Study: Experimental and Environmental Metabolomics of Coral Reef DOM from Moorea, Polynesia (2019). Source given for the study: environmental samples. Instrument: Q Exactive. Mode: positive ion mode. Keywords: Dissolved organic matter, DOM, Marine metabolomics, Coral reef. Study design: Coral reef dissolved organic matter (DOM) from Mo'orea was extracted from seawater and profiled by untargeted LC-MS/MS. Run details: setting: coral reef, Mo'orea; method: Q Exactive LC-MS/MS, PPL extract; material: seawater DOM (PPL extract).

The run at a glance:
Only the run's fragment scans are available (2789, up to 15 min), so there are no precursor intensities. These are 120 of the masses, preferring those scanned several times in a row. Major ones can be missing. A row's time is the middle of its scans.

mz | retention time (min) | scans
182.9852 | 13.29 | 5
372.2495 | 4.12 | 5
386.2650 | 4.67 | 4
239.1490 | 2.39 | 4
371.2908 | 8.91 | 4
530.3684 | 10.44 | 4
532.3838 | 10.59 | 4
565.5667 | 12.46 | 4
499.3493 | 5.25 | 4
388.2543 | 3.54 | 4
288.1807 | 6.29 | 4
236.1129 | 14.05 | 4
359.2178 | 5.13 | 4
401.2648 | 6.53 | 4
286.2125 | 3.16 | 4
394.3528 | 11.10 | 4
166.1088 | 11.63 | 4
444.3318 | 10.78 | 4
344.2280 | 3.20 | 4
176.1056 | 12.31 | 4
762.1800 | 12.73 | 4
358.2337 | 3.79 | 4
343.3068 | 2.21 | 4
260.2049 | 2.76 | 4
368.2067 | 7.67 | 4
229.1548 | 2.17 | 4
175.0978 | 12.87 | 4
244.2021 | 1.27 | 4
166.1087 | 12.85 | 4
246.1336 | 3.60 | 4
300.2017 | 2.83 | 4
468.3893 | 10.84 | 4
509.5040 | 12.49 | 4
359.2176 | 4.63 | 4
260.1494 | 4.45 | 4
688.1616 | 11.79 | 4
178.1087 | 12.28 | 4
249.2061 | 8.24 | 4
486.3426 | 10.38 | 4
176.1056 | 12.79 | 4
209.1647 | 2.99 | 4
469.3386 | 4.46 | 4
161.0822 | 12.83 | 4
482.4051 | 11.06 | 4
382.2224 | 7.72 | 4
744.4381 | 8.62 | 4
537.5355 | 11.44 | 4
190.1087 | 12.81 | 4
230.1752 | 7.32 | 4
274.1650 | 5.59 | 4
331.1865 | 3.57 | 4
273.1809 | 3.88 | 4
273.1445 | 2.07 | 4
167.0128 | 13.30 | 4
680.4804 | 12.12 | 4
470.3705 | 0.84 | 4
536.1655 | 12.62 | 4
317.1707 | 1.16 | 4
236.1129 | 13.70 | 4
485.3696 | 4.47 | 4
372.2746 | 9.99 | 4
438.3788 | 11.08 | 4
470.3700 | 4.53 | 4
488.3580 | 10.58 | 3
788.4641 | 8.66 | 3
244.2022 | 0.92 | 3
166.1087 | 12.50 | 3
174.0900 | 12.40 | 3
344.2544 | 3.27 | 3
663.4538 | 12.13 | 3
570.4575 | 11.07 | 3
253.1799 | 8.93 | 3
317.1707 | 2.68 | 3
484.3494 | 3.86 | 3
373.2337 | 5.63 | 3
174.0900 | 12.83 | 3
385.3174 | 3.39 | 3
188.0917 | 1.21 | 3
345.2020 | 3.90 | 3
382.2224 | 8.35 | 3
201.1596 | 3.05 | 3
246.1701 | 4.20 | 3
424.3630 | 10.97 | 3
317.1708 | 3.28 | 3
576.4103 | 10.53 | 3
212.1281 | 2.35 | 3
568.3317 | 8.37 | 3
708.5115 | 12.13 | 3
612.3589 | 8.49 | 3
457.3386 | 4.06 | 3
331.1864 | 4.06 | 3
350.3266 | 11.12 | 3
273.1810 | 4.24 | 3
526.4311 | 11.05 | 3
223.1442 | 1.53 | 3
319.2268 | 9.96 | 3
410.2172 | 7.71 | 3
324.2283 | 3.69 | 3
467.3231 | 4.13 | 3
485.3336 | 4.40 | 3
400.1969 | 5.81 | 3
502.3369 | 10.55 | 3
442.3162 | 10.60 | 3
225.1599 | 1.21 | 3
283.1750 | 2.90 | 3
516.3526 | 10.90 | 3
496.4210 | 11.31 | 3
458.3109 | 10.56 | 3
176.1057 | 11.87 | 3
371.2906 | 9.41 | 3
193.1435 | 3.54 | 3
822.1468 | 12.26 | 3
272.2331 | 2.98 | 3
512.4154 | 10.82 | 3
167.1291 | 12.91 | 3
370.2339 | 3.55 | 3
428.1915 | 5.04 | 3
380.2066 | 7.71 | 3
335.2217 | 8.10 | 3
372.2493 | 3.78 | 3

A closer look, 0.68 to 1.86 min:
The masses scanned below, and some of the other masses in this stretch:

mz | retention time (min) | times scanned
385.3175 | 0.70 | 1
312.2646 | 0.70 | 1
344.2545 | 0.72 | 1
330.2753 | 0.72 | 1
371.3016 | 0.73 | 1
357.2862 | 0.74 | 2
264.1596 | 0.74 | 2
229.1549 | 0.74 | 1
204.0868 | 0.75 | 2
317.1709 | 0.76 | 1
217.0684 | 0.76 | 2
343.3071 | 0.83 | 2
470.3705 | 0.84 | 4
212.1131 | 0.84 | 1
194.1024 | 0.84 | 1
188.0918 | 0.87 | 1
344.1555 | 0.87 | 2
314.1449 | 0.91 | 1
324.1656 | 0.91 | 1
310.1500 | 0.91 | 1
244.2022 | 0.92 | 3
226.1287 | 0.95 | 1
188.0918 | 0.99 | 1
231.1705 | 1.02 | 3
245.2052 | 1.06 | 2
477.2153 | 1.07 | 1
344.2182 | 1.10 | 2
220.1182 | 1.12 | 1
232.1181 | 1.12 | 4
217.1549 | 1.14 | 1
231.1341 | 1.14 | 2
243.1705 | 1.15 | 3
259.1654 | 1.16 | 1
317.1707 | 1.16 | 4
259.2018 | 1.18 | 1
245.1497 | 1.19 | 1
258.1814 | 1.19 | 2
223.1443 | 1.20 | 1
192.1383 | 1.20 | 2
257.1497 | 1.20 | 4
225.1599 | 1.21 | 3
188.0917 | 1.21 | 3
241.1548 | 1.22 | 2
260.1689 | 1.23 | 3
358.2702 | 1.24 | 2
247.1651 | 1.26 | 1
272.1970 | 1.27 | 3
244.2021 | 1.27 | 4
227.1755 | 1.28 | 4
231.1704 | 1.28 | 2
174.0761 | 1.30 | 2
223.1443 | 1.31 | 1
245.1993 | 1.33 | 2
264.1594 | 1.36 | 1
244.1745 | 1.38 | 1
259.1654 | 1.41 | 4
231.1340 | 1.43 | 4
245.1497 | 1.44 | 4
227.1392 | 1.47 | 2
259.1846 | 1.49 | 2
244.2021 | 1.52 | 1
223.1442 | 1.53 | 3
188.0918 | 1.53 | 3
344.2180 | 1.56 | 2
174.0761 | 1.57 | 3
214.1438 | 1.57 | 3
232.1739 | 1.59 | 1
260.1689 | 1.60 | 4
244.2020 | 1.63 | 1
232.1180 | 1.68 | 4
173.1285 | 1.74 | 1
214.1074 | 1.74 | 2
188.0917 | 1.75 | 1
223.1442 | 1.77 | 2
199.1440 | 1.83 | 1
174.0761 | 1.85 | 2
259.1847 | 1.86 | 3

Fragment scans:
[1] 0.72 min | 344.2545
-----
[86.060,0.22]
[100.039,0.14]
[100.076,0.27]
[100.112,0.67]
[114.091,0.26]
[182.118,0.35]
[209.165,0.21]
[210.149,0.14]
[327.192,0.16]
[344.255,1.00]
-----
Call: C17H34N3O4+; most likely C17H33N3O4 as [M+H]+. No structure assigned. Confidence 0.90.
Fragment ions:
344.255: C17H34N3O4+ precursor
210.149: C12H20NO2+
209.165: C12H21N2O+
182.118: C10H16NO2+
114.091: C6H12NO+
100.112: C6H14N+
100.076: C5H10NO+
100.039: C4H6NO2+
86.060: C4H8NO+

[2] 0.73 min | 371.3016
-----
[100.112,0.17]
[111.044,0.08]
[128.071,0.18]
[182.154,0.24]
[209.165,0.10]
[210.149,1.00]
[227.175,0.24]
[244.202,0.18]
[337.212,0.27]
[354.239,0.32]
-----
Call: Tentative composition C19H39N4O3+. Another ion of the same compound would help confirm this. Confidence 0.89.
Fragment ions:
244.202: C12H26N3O2+
227.175: C12H23N2O2+
210.149: C12H20NO2+
209.165: C12H21N2O+
182.154: C11H20NO+
128.071: C6H10NO2+
111.044: C6H7O2+
100.112: C6H14N+

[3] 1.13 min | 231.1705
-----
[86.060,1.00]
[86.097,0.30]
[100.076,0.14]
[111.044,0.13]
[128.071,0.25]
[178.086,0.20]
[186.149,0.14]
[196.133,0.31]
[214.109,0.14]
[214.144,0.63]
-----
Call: C11H23N2O3+; most likely C11H22N2O3 as [M+H]+. No structure assigned. Confidence 0.79.
Fragment ions:
214.144: C11H20NO3+
196.133: C11H18NO2+
186.149: C10H20NO2+
128.071: C6H10NO2+
111.044: C6H7O2+
100.076: C5H10NO+
86.097: C5H12N+
86.060: C4H8NO+

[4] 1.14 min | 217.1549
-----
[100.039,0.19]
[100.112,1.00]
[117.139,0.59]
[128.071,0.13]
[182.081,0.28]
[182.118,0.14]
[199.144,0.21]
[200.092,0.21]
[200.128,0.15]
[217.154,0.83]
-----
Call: C10H21N2O3+; most likely C10H20N2O3 as [M+H]+. No structure assigned. Confidence 0.96. Likely class: Fatty Acyls.
Fragment ions:
217.154: C10H21N2O3+ precursor
200.128: C10H18NO3+
199.144: C10H19N2O2+
182.118: C10H16NO2+
128.071: C6H10NO2+
117.139: C6H17N2+
100.112: C6H14N+
100.039: C4H6NO2+
Structure candidates for C10H20N2O3 [M+H]+, most likely first:
4-(6-aminohexylamino)-4-oxobutanoic acid, NCCCCCCNC(=O)CCC(=O)O (in silico), p=17%
not listed, p=83%

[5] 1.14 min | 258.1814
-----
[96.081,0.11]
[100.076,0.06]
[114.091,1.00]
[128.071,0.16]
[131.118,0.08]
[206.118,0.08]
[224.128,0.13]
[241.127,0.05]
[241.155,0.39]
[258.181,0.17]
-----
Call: C12H24N3O3+; most likely C12H23N3O3 as [M+H]+. No structure assigned. Confidence 0.97. Likely class: Fatty Acyls.
Fragment ions:
258.181: C12H24N3O3+ precursor
241.155: C12H21N2O3+
131.118: C6H15N2O+
128.071: C6H10NO2+
114.091: C6H12NO+
100.076: C5H10NO+
96.081: C6H10N+
Structure candidates for C12H23N3O3 [M+H]+, most likely first:
NC(=O)CCCCCNC(=O)CCCCC(N)=O (in silico), p=18%
not listed, p=82%

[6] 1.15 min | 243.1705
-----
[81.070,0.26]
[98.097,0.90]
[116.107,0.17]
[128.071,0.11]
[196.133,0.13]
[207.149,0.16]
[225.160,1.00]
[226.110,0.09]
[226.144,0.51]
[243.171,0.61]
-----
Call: The ion is C12H23N2O3+. Confidence 0.99.
Fragment ions:
243.171: C12H23N2O3+ precursor
226.144: C12H20NO3+
225.160: C12H21N2O2+
207.149: C12H19N2O+
196.133: C11H18NO2+
128.071: C6H10NO2+
116.107: C6H14NO+
98.097: C6H12N+
81.070: C6H9+

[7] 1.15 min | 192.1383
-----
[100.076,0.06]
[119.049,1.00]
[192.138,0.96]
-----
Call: The ion is C12H18NO+. Confidence 1.00. Likely class: Benzene and substituted derivatives.
Fragment ions:
192.138: C12H18NO+ precursor
119.049: C8H7O+
100.076: C5H10NO+

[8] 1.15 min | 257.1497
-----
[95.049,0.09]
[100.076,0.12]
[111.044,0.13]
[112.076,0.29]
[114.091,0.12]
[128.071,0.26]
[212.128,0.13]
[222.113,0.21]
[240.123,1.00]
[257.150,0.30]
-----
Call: The ion is C12H21N2O4+. Confidence 0.99.
Fragment ions:
257.150: C12H21N2O4+ precursor
240.123: C12H18NO4+
222.113: C12H16NO3+
212.128: C11H18NO3+
128.071: C6H10NO2+
114.091: C6H12NO+
112.076: C6H10NO+
111.044: C6H7O2+
100.076: C5H10NO+
95.049: C6H7O+

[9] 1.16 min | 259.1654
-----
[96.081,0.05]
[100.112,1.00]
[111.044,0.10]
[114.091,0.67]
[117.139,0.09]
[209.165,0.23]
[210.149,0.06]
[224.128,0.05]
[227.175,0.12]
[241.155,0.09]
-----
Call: C12H23N2O4+; most likely C12H22N2O4 as [M+H]+. No structure assigned. Confidence 0.98. Likely class: Fatty Acyls.
Fragment ions:
241.155: C12H21N2O3+
224.128: C12H18NO3+
117.139: C6H17N2+
114.091: C6H12NO+
111.044: C6H7O2+
100.112: C6H14N+
96.081: C6H10N+

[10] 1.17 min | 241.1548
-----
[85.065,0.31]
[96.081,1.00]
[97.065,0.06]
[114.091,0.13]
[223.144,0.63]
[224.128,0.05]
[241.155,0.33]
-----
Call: The ion is C12H21N2O3+. Confidence 1.00.
Fragment ions:
241.155: C12H21N2O3+ precursor
224.128: C12H18NO3+
223.144: C12H19N2O2+
114.091: C6H12NO+
97.065: C6H9O+
96.081: C6H10N+
85.065: C5H9O+

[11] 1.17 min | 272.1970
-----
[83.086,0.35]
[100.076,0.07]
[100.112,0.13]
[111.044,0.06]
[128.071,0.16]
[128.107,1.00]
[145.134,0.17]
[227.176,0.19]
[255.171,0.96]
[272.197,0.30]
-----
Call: The ion is C13H26N3O3+. Confidence 0.96.
Fragment ions:
272.197: C13H26N3O3+ precursor
255.171: C13H23N2O3+
227.176: C12H23N2O2+
145.134: C7H17N2O+
128.107: C7H14NO+
128.071: C6H10NO2+
111.044: C6H7O2+
100.112: C6H14N+
100.076: C5H10NO+
83.086: C6H11+

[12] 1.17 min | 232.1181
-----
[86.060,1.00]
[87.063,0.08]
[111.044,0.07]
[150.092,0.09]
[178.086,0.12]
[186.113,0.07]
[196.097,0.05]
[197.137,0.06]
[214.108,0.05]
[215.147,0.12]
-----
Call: C10H18NO5+; most likely C10H17NO5 as [M+H]+. No structure assigned. Confidence 0.95. Likely class: Carboxylic acids and derivatives.
Fragment ions:
214.108: C10H16NO4+
196.097: C10H14NO3+
186.113: C9H16NO3+
178.086: C10H12NO2+
150.092: C9H12NO+
111.044: C6H7O2+
86.060: C4H8NO+
Structure candidates for C10H17NO5 [M+H]+, most likely first:
6-(3-carboxypropylamino)-6-oxohexanoic acid, O=C(O)CCCCC(=O)NCCCC(=O)O (in silico), p=15%
not listed, p=85%

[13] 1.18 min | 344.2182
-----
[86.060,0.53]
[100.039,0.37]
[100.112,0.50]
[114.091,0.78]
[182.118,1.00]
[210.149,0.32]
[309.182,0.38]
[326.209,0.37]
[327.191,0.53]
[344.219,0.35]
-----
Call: C16H30N3O5+; most likely C16H29N3O5 as [M+H]+. No structure assigned. Confidence 0.90.
Fragment ions:
344.219: C16H30N3O5+ precursor
327.191: C16H27N2O5+
309.182: C16H25N2O4+
210.149: C12H20NO2+
182.118: C10H16NO2+
114.091: C6H12NO+
100.112: C6H14N+
100.039: C4H6NO2+
86.060: C4H8NO+

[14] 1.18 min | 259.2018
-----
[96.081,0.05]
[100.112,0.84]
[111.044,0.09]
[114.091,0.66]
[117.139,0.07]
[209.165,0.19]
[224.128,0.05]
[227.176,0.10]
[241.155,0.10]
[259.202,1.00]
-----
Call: C13H27N2O3+; most likely C13H26N2O3 as [M+H]+. No structure assigned. Confidence 0.97. Likely class: Fatty Acyls.
Fragment ions:
259.202: C13H27N2O3+ precursor
227.176: C12H23N2O2+
209.165: C12H21N2O+
117.139: C6H17N2+
114.091: C6H12NO+
111.044: C6H7O2+
100.112: C6H14N+
96.081: C6H10N+

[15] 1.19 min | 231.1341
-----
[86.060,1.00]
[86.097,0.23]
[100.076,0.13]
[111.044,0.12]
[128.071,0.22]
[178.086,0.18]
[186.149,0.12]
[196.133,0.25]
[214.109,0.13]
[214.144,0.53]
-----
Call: C10H19N2O4+; most likely C10H18N2O4 as [M+H]+. No structure assigned. Confidence 0.97. Likely class: Carboxylic acids and derivatives.
Fragment ions:
178.086: C10H12NO2+
128.071: C6H10NO2+
111.044: C6H7O2+
100.076: C5H10NO+
86.097: C5H12N+
86.060: C4H8NO+

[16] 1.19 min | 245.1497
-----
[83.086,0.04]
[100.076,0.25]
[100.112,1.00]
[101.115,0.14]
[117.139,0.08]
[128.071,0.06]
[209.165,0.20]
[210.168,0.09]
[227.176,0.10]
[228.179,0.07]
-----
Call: The ion is C11H21N2O4+. Confidence 1.00.
Fragment ions:
128.071: C6H10NO2+
117.139: C6H17N2+
100.112: C6H14N+
100.076: C5H10NO+
83.086: C6H11+

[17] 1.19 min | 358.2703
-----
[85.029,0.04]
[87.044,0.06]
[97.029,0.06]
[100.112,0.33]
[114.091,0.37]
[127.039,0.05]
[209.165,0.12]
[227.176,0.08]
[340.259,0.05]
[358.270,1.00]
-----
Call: C18H36N3O4+; most likely C18H35N3O4 as [M+H]+. No structure assigned. Confidence 0.93.
Fragment ions:
358.270: C18H36N3O4+ precursor
340.259: C18H34N3O3+
227.176: C12H23N2O2+
209.165: C12H21N2O+
127.039: C6H7O3+
114.091: C6H12NO+
100.112: C6H14N+
97.029: C5H5O2+
87.044: C4H7O2+
85.029: C4H5O2+
Structure candidates for C18H35N3O4 [M+H]+, most likely first:
6-[6-(6-aminohexanoylamino)hexanoylamino]hexanoic acid, NCCCCCC(=O)NCCCCCC(=O)NCCCCCC(=O)O, p=6%
NCCCCCCNC(=O)CCCCC(=O)NCCCCCC(=O)O (in silico), p=5%
not listed, p=89%

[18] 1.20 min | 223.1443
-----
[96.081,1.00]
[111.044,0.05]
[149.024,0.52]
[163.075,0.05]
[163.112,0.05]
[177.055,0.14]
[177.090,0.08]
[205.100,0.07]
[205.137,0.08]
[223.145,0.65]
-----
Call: The ion is C12H19N2O2+. Another ion of the same compound would help confirm this. Confidence 0.94.
Fragment ions:
223.145: C12H19N2O2+ precursor
163.112: C11H15O+
163.075: C10H11O2+
111.044: C6H7O2+
96.081: C6H10N+

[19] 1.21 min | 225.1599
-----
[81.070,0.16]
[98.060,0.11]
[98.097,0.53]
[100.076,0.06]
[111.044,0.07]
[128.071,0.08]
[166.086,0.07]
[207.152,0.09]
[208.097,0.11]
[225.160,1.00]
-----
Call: The ion is C12H21N2O2+. Confidence 0.97.
Fragment ions:
225.160: C12H21N2O2+ precursor
166.086: C9H12NO2+
128.071: C6H10NO2+
111.044: C6H7O2+
100.076: C5H10NO+
98.097: C6H12N+
98.060: C5H8NO+
81.070: C6H9+

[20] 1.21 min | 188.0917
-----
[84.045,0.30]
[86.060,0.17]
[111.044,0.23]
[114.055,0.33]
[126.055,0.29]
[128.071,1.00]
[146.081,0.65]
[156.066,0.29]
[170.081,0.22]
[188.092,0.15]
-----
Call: The ion is C8H14NO4+. Confidence 1.00. Likely class: Organooxygen compounds.
Fragment ions:
188.092: C8H14NO4+ precursor
170.081: C8H12NO3+
156.066: C7H10NO3+
146.081: C6H12NO3+
128.071: C6H10NO2+
126.055: C6H8NO2+
114.055: C5H8NO2+
111.044: C6H7O2+
86.060: C4H8NO+
84.045: C4H6NO+

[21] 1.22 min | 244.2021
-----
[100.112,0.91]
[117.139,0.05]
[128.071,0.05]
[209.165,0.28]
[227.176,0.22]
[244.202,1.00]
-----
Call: The ion is C12H26N3O2+. Confidence 1.00.
Fragment ions:
244.202: C12H26N3O2+ precursor
227.176: C12H23N2O2+
209.165: C12H21N2O+
128.071: C6H10NO2+
117.139: C6H17N2+
100.112: C6H14N+

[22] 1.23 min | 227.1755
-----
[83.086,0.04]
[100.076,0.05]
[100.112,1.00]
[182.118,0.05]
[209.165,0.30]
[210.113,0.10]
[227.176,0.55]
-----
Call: The ion is C12H23N2O2+. Confidence 1.00.
Fragment ions:
227.176: C12H23N2O2+ precursor
209.165: C12H21N2O+
182.118: C10H16NO2+
100.112: C6H14N+
100.076: C5H10NO+
83.086: C6H11+

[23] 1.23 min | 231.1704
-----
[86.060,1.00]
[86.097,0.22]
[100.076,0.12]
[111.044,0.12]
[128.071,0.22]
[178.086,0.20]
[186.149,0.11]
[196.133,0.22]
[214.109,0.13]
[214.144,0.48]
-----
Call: C11H23N2O3+; most likely C11H22N2O3 as [M+H]+. No structure assigned. Confidence 0.79.
Fragment ions:
214.144: C11H20NO3+
196.133: C11H18NO2+
186.149: C10H20NO2+
128.071: C6H10NO2+
111.044: C6H7O2+
100.076: C5H10NO+
86.097: C5H12N+
86.060: C4H8NO+

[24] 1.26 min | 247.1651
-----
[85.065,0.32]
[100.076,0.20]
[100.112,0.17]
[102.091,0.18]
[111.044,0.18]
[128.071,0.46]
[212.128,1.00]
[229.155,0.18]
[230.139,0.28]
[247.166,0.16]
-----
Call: The ion is C11H23N2O4+. Confidence 1.00.
Fragment ions:
247.166: C11H23N2O4+ precursor
230.139: C11H20NO4+
229.155: C11H21N2O3+
212.128: C11H18NO3+
128.071: C6H10NO2+
111.044: C6H7O2+
102.091: C5H12NO+
100.112: C6H14N+
100.076: C5H10NO+
85.065: C5H9O+

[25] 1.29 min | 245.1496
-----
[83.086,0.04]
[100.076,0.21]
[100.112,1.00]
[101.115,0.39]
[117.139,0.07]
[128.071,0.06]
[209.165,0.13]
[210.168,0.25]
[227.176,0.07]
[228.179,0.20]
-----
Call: The ion is C11H21N2O4+. Confidence 0.99.
Fragment ions:
128.071: C6H10NO2+
117.139: C6H17N2+
100.112: C6H14N+
100.076: C5H10NO+
83.086: C6H11+

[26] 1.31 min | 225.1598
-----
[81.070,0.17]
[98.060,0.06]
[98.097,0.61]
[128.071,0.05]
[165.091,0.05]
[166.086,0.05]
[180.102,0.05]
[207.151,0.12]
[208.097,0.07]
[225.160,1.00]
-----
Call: The ion is C12H21N2O2+. Confidence 0.97.
Fragment ions:
225.160: C12H21N2O2+ precursor
180.102: C10H14NO2+
166.086: C9H12NO2+
165.091: C10H13O2+
128.071: C6H10NO2+
98.097: C6H12N+
98.060: C5H8NO+
81.070: C6H9+

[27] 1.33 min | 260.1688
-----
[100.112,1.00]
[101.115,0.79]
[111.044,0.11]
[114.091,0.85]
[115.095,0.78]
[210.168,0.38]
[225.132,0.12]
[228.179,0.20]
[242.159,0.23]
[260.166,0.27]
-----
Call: Neutral losses: H2O to 242.159, H2O + NH3 to 225.132. Low-mass fragments fit 114.091 C6H12NO+, 100.112 C6H14N+. Formula: undetermined. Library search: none.

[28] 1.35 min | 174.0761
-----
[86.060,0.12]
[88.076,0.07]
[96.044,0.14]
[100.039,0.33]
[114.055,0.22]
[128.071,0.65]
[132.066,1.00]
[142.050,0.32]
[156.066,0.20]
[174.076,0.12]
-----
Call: C7H12NO4+; most likely C7H11NO4 as [M+H]+. No structure assigned. Confidence 0.99. Likely class: Carboxylic acids and derivatives.
Fragment ions:
174.076: C7H12NO4+ precursor
156.066: C7H10NO3+
142.050: C6H8NO3+
132.066: C5H10NO3+
128.071: C6H10NO2+
114.055: C5H8NO2+
100.039: C4H6NO2+
96.044: C5H6NO+
88.076: C4H10NO+
86.060: C4H8NO+

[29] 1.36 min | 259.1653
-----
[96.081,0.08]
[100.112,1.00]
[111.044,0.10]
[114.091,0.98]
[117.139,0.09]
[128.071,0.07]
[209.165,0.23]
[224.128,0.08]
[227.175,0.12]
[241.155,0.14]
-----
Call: C12H23N2O4+; most likely C12H22N2O4 as [M+H]+. No structure assigned. Confidence 0.98.
Fragment ions:
241.155: C12H21N2O3+
224.128: C12H18NO3+
128.071: C6H10NO2+
117.139: C6H17N2+
114.091: C6H12NO+
111.044: C6H7O2+
100.112: C6H14N+
96.081: C6H10N+

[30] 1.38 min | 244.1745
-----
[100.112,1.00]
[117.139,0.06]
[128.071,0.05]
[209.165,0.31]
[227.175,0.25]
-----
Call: Low-mass fragments fit 117.139 C6H17N2+, 100.112 C6H14N+. Formula: undetermined. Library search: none.

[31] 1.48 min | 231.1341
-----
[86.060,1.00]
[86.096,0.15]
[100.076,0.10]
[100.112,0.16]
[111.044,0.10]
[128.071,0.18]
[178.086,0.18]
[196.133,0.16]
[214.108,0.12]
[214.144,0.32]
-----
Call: C10H19N2O4+; most likely C10H18N2O4 as [M+H]+. No structure assigned. Confidence 0.97.
Fragment ions:
214.108: C10H16NO4+
178.086: C10H12NO2+
128.071: C6H10NO2+
111.044: C6H7O2+
100.112: C6H14N+
100.076: C5H10NO+
86.096: C5H12N+
86.060: C4H8NO+

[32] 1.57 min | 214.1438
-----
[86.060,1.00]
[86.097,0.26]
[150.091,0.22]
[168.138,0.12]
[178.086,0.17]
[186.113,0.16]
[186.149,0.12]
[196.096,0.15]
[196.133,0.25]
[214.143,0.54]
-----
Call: The ion is C11H20NO3+. Confidence 1.00.
Fragment ions:
214.143: C11H20NO3+ precursor
196.133: C11H18NO2+
186.149: C10H20NO2+
186.113: C9H16NO3+
168.138: C10H18NO+
150.091: C9H12NO+
86.097: C5H12N+
86.060: C4H8NO+

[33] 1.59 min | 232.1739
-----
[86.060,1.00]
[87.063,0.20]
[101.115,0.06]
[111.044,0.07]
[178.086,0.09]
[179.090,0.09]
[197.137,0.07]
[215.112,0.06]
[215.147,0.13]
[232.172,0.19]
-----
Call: C11H23N2O3+; most likely C11H22N2O3 as [M+H]+. No structure assigned. The selected precursor is its M+1 isotope peak. Confidence 0.73.

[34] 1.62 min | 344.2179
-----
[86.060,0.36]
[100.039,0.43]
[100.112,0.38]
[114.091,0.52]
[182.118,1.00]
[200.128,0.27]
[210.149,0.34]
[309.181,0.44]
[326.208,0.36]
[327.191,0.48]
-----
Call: C16H30N3O5+; most likely C16H29N3O5 as [M+H]+. No structure assigned. Confidence 0.85.
Fragment ions:
327.191: C16H27N2O5+
326.208: C16H28N3O4+
309.181: C16H25N2O4+
210.149: C12H20NO2+
200.128: C10H18NO3+
182.118: C10H16NO2+
114.091: C6H12NO+
100.112: C6H14N+
100.039: C4H6NO2+
86.060: C4H8NO+

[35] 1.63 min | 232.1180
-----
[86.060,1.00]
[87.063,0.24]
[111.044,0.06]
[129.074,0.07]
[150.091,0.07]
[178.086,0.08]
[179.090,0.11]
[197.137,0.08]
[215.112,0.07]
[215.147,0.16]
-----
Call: C10H18NO5+; most likely C10H17NO5 as [M+H]+. No structure assigned. Confidence 0.92.
Fragment ions:
178.086: C10H12NO2+
150.091: C9H12NO+
111.044: C6H7O2+
86.060: C4H8NO+

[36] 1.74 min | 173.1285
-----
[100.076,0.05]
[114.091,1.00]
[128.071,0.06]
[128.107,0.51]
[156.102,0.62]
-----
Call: C8H17N2O2+; most likely C8H16N2O2 as [M+H]+. No structure assigned. Confidence 0.86.
Fragment ions:
156.102: C8H14NO2+
128.107: C7H14NO+
128.071: C6H10NO2+
114.091: C6H12NO+
100.076: C5H10NO+

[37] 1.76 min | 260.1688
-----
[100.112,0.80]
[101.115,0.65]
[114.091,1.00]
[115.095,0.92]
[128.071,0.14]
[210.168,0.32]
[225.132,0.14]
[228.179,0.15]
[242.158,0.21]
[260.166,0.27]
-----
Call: Neutral losses: H2O to 242.158, H2O + NH3 to 225.132. Low-mass fragments fit 128.071 C6H10NO2+, 114.091 C6H12NO+, 100.112 C6H14N+. Formula: undetermined. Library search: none.

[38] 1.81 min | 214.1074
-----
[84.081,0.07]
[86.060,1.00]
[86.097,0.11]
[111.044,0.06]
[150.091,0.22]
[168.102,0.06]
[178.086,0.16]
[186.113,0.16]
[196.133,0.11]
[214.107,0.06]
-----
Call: The ion is C10H16NO4+. Confidence 1.00. Likely class: Carboxylic acids and derivatives.
Fragment ions:
214.107: C10H16NO4+ precursor
186.113: C9H16NO3+
178.086: C10H12NO2+
168.102: C9H14NO2+
150.091: C9H12NO+
111.044: C6H7O2+
86.097: C5H12N+
86.060: C4H8NO+
84.081: C5H10N+

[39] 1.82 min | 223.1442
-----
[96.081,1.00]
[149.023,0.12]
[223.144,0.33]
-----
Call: The ion is C12H19N2O2+. Confidence 0.98.
Fragment ions:
223.144: C12H19N2O2+ precursor
96.081: C6H10N+

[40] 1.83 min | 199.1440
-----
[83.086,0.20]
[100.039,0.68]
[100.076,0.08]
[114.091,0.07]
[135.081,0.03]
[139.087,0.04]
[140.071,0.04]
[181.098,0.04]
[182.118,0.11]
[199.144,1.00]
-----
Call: The ion is C10H19N2O2+. Confidence 0.99.
Fragment ions:
199.144: C10H19N2O2+ precursor
182.118: C10H16NO2+
140.071: C7H10NO2+
139.087: C7H11N2O+
135.081: C9H11O+
114.091: C6H12NO+
100.076: C5H10NO+
100.039: C4H6NO2+
83.086: C6H11+

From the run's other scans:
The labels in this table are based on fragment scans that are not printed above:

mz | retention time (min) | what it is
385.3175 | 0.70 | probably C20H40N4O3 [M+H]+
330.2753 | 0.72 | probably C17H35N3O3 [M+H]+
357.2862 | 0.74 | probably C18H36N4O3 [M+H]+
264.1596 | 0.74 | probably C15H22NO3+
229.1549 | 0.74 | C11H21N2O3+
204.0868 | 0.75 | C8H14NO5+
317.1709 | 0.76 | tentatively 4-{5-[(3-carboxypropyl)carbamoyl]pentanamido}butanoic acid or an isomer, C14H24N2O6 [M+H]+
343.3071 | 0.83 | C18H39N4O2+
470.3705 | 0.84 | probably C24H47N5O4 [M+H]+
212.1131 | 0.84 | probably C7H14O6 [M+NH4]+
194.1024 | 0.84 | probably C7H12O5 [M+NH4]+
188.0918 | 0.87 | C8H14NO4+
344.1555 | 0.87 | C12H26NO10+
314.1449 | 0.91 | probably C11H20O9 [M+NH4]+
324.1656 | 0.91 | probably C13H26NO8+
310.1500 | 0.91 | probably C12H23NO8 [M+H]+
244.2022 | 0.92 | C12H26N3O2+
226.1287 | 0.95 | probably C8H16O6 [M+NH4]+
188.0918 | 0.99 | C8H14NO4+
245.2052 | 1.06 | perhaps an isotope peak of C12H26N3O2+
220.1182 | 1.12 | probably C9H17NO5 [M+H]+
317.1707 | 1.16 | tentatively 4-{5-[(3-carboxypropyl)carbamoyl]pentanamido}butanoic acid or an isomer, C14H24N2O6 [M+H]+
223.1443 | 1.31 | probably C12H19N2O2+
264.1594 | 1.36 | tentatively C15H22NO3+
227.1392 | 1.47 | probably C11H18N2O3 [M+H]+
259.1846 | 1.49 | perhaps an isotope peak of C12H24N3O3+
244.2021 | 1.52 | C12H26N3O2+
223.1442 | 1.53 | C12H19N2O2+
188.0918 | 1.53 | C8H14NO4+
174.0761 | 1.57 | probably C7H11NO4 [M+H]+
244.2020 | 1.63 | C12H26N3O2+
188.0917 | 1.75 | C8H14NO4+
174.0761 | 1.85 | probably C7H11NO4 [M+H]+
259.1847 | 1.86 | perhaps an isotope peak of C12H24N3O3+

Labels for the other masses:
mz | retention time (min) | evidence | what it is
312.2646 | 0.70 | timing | probably [M+H-H2O]+ of the molecule that gives 330.2753 (C17H35N3O3)
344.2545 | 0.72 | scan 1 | probably C17H33N3O4 [M+H]+
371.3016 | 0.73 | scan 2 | tentatively C19H39N4O3+
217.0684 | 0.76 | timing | probably [M+Na]+ of the molecule that gives 212.1131 (C7H14O6)
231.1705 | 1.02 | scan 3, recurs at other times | probably C11H22N2O3 [M+H]+ (perhaps background, or a peak's tail)
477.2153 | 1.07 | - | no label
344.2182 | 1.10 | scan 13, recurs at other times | probably C16H29N3O5 [M+H]+ (perhaps background, or a peak's tail)
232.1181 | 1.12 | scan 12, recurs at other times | probably C10H17NO5 [M+H]+ (perhaps background, or a peak's tail)
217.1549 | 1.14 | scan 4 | probably C10H20N2O3 [M+H]+
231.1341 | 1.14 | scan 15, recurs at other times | probably C10H18N2O4 [M+H]+ (perhaps background, or a peak's tail)
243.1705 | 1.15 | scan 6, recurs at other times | C12H23N2O3+ (perhaps background, or a peak's tail)
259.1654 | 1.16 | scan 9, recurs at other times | probably C12H22N2O4 [M+H]+ (perhaps background, or a peak's tail)
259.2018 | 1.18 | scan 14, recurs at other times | probably C13H26N2O3 [M+H]+ (perhaps background, or a peak's tail)
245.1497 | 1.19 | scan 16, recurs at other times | C11H21N2O4+ (perhaps background, or a peak's tail)
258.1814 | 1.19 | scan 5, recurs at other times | probably C12H23N3O3 [M+H]+ (perhaps background, or a peak's tail)
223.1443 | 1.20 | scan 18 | probably C12H19N2O2+
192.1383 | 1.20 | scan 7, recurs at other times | C12H18NO+ (perhaps background, or a peak's tail)
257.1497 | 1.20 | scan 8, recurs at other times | C12H21N2O4+ (perhaps background, or a peak's tail)
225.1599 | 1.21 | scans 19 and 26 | C12H21N2O2+
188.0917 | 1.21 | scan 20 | C8H14NO4+
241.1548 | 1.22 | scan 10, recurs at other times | C12H21N2O3+ (perhaps background, or a peak's tail)
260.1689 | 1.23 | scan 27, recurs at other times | no label (perhaps background, or a peak's tail)
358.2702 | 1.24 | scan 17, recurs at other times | probably C18H35N3O4 [M+H]+ (perhaps background, or a peak's tail)
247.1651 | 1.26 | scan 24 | C11H23N2O4+
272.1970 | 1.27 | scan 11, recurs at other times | C13H26N3O3+ (perhaps background, or a peak's tail)
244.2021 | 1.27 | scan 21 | C12H26N3O2+
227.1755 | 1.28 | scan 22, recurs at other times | C12H23N2O2+ (perhaps background, or a peak's tail)
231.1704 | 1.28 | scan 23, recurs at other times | probably C11H22N2O3 [M+H]+ (perhaps background, or a peak's tail)
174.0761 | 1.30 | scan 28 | probably C7H11NO4 [M+H]+
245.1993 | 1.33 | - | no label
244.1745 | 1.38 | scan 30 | no label
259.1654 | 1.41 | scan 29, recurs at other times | probably C12H22N2O4 [M+H]+ (perhaps background, or a peak's tail)
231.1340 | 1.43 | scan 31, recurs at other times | probably C10H18N2O4 [M+H]+ (perhaps background, or a peak's tail)
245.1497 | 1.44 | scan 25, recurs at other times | C11H21N2O4+ (perhaps background, or a peak's tail)
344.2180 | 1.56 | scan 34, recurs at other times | probably C16H29N3O5 [M+H]+ (perhaps background, or a peak's tail)
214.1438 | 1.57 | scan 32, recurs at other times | C11H20NO3+ (perhaps background, or a peak's tail)
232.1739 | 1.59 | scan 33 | perhaps an isotope peak of C11H23N2O3+
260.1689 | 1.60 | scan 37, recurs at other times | no label (perhaps background, or a peak's tail)
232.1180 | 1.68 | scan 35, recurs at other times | probably C10H17NO5 [M+H]+ (perhaps background, or a peak's tail)
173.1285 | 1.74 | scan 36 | probably C8H16N2O2 [M+H]+
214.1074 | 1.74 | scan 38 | C10H16NO4+
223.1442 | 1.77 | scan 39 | C12H19N2O2+
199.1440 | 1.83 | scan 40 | C10H19N2O2+

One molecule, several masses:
- At 0.72 min, 2 masses probably come from one molecule, C17H35N3O3: 330.2753 [M+H]+ and 312.2646 [M+H-H2O]+.
- At 0.84 min, 2 masses probably come from one molecule, C7H14O6: 212.1131 [M+NH4]+ and 217.0684 [M+Na]+.